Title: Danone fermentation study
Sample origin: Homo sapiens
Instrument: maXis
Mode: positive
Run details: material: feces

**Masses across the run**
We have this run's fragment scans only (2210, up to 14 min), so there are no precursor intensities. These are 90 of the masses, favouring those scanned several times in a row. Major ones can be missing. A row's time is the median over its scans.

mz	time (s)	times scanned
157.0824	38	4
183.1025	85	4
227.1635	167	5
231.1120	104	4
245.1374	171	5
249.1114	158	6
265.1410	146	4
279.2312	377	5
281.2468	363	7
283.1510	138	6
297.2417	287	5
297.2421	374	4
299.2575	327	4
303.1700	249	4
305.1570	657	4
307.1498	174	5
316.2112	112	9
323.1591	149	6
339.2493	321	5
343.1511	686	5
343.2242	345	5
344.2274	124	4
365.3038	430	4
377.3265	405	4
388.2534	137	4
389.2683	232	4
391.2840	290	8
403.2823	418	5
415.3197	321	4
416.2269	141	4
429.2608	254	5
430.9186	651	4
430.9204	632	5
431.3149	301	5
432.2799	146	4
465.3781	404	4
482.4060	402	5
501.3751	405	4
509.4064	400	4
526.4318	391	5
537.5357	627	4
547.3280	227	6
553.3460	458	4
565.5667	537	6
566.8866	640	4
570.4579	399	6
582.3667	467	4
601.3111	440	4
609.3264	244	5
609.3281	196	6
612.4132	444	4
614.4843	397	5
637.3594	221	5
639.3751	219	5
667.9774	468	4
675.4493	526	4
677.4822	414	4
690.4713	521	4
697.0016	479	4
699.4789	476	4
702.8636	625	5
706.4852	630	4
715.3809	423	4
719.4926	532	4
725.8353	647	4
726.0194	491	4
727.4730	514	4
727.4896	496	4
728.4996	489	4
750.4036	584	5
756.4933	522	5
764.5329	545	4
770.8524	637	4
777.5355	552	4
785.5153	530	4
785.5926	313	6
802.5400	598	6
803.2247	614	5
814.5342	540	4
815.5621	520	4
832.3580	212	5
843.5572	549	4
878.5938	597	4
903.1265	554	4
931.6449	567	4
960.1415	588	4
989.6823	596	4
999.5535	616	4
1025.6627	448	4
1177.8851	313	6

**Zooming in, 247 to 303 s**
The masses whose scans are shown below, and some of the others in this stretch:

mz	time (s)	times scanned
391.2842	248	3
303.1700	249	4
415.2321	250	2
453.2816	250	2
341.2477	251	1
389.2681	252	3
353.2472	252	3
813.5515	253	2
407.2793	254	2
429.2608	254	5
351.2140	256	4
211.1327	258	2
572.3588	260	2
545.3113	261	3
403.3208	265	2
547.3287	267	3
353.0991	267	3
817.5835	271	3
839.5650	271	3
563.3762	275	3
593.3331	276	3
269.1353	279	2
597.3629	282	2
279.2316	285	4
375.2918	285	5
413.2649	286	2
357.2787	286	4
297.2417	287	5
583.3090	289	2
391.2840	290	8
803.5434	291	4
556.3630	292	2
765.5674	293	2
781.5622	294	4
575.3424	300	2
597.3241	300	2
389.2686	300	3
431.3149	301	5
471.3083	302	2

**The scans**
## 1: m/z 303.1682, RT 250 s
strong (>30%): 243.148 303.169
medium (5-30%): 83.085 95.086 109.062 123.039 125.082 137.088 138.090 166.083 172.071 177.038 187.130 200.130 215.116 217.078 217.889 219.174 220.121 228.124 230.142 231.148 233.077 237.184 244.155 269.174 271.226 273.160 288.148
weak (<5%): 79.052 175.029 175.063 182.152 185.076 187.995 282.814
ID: Tentative composition C17H23N2O3+. This scan alone may not settle the call.

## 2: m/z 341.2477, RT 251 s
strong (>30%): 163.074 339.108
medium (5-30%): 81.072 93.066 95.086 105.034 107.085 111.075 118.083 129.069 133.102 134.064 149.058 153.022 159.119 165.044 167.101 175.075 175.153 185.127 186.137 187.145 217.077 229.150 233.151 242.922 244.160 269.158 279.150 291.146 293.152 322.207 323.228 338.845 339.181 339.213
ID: Tentative composition C23H33O2+. Confidence 0.55.

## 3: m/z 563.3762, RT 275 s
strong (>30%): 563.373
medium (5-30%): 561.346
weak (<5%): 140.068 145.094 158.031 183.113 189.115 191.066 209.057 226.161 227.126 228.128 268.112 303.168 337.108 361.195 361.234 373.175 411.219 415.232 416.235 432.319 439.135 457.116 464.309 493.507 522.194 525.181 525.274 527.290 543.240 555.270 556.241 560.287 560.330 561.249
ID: Ion formula C27H56NaO10+; adduct and structure open. This ion alone may not settle the call.

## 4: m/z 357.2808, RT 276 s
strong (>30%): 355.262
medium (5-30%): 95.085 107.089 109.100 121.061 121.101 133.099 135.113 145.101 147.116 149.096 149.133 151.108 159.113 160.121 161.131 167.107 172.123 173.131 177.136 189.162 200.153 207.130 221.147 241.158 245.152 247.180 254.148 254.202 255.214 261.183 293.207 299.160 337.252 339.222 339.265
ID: Fragments with one fitting formula: 149.096 C10H13O+, 147.116 C11H15+, 145.101 C11H13+, 121.101 C9H13+, 109.100 C8H13+.

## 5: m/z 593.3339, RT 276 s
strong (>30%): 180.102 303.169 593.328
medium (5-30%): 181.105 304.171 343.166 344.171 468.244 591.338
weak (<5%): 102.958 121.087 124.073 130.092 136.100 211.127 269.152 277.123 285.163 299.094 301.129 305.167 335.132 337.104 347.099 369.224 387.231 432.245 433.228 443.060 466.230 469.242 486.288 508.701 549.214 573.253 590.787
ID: Tentative composition C33H45N4O6+. This scan alone may not settle the call.

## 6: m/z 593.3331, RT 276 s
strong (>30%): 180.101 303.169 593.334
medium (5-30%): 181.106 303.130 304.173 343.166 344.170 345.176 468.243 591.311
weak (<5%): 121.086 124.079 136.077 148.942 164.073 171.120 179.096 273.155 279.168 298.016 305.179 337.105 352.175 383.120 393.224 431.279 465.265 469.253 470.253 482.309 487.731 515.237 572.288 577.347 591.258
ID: [M+H]+ of C33H44N4O6; best candidate, uncertain: Urobilinogen, CCC1=C(C)C(Cc2[nH]c(Cc3[nH]c(CC4NC(=O)C(C)=C4CC)c(C)c3CCC(=O)O)c(CCC(=O)O)c2C)NC1=O. Confidence 0.61.
Structure candidates for C33H44N4O6 [M+H]+, most likely first:
- Urobilinogen, CCC1=C(C)C(Cc2[nH]c(Cc3[nH]c(CC4NC(=O)C(C)=C4CC)c(C)c3CCC(=O)O)c(CCC(=O)O)c2C)NC1=O (61%)
- CCC1=C(C)C(Cc2[nH]c(Cc3[nH]c(CC4NC(=O)C(CC)=C4C)c(C)c3CCC(=O)O)c(CCC(=O)O)c2C)NC1=O (6%)
- other (33%)

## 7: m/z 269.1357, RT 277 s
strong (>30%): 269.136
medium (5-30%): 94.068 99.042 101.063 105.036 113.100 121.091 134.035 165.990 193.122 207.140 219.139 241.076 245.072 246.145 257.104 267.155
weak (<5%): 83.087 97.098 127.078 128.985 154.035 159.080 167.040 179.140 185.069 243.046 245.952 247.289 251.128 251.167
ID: Ion formula C12H22NaO5+; adduct and structure open. This ion alone may not settle the call.

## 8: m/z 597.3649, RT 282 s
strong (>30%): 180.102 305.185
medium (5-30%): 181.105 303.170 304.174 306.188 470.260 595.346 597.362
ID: Likely Stercobilinogen, CCC1C(=O)NC(Cc2[nH]c(Cc3[nH]c(CC4NC(=O)C(C)C4CC)c(C)c3CCC(=O)O)c(CCC(=O)O)c2C)C1C (C33H48N4O6, [M+H]+). Confidence 0.72. Class: Tetrapyrroles and derivatives.
Structure candidates for C33H48N4O6 [M+H]+, most likely first:
- Stercobilinogen, CCC1C(=O)NC(Cc2[nH]c(Cc3[nH]c(CC4NC(=O)C(C)C4CC)c(C)c3CCC(=O)O)c(CCC(=O)O)c2C)C1C (72%)
- other (28%)

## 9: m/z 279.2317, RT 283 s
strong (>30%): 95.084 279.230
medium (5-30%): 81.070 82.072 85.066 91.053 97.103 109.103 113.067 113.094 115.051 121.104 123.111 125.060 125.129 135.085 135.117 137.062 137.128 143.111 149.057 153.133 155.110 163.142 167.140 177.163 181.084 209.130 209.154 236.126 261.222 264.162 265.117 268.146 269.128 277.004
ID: Ion formula C18H31O2+; adduct and structure open.

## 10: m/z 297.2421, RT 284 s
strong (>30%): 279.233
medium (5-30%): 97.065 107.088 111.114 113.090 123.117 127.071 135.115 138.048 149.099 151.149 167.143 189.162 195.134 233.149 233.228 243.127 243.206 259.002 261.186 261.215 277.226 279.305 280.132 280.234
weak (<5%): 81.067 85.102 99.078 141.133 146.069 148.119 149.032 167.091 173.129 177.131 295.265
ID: Ion formula C18H33O3+; adduct and structure open.

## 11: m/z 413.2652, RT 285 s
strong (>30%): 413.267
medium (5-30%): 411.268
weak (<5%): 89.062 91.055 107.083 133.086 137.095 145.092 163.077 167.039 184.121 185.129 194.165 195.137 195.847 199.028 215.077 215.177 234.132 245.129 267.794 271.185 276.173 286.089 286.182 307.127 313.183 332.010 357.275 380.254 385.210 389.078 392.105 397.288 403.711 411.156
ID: Tentative composition C24H38NaO4+. This scan alone may not settle the call.

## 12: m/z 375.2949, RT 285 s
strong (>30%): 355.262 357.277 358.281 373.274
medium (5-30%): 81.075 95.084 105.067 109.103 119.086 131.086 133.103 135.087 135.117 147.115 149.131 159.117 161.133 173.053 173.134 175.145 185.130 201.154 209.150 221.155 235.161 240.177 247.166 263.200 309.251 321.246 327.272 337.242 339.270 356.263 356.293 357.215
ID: Fragments with one fitting formula: 161.133 C12H17+, 149.131 C11H17+, 147.115 C11H15+, 131.086 C10H11+, 95.084 C7H11+.

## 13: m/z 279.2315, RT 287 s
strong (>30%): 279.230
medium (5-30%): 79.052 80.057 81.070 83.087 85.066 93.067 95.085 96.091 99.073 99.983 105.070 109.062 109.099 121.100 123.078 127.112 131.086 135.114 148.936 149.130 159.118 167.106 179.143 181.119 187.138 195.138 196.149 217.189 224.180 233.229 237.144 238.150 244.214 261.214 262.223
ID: Ion formula C18H31O2+; adduct and structure open.

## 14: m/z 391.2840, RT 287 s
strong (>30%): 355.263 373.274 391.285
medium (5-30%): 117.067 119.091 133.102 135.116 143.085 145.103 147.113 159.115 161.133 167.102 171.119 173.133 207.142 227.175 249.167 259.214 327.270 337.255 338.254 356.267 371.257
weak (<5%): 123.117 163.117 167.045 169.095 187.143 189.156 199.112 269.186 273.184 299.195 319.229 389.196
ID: Neutral losses: H2O to 373.274, 2 H2O to 355.263. Fragments with one fitting formula: 161.133 C12H17+, 143.085 C11H11+, 135.116 C10H15+.

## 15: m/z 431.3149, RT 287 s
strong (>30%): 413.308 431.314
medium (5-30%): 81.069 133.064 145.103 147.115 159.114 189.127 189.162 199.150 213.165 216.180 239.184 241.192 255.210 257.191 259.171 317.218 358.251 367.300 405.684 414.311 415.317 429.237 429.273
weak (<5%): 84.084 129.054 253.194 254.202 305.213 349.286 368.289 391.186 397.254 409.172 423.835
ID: Ion formula C27H43O4+; adduct and structure open.

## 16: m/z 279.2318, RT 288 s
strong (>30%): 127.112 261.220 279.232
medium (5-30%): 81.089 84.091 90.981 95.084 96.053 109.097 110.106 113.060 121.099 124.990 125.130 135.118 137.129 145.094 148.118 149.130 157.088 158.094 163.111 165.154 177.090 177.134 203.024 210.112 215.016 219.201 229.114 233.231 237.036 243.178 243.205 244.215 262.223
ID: Ion formula C18H31O2+; adduct and structure open.

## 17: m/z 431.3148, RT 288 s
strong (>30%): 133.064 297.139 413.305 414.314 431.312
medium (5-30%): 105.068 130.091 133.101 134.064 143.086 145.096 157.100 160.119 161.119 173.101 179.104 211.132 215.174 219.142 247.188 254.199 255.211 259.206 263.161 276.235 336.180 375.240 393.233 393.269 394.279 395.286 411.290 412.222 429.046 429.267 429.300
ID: Ion formula C27H43O4+; adduct and structure open.

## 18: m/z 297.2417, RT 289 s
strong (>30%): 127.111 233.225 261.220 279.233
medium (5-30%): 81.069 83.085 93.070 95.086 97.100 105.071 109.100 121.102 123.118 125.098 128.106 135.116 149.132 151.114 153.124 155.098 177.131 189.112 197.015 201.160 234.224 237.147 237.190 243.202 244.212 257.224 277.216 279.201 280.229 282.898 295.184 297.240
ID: Ion formula C18H33O3+; adduct and structure open. Confidence 1.00.

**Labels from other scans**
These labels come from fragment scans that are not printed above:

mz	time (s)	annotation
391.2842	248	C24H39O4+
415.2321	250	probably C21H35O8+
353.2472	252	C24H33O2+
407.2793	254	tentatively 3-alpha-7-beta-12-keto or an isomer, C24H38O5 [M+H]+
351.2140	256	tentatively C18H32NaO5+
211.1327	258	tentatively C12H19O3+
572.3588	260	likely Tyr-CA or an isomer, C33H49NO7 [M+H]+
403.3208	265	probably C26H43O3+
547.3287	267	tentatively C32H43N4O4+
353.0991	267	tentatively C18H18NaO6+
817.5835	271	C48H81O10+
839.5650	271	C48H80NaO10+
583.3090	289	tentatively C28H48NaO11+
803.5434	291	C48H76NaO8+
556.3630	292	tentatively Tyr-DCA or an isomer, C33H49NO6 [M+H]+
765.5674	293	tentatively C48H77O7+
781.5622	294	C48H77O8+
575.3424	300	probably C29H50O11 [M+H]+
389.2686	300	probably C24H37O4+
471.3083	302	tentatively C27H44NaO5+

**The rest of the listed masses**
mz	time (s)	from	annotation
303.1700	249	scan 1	tentatively C17H23N2O3+
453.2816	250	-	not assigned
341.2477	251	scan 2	tentatively C23H33O2+
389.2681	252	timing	probably [M+H-H2O]+ of the molecule that gives 407.2793 (tentatively 3-alpha-7-beta-12-keto or an isomer)
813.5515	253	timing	probably [2M+H]+ of the molecule that gives 407.2793 (tentatively 3-alpha-7-beta-12-keto or an isomer)
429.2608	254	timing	probably [M+Na]+ of the molecule that gives 407.2793 (tentatively 3-alpha-7-beta-12-keto or an isomer)
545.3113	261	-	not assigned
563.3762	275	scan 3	probably C27H56NaO10+
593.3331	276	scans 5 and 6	tentatively Urobilinogen, C33H44N4O6 [M+H]+
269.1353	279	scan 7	probably C12H22NaO5+
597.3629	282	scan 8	likely Stercobilinogen, C33H48N4O6 [M+H]+
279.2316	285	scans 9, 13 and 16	probably C18H31O2+
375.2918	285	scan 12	not assigned
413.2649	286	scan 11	tentatively C24H38NaO4+
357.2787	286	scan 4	not assigned
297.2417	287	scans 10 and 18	probably C18H33O3+
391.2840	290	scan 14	not assigned
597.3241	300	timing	probably [M+Na]+ of the molecule that gives 575.3424 (C29H50O11)
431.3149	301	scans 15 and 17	probably C27H43O4+

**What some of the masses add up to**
- At 254 s, 4 masses probably come from one molecule, tentatively 3-alpha-7-beta-12-keto or an isomer (C24H38O5): 407.2793 [M+H]+, 429.2608 [M+Na]+, 389.2681 [M+H-H2O]+ and 813.5515 [2M+H]+.
- At 300 s, 2 masses probably come from one molecule, C29H50O11: 575.3424 [M+H]+ and 597.3241 [M+Na]+.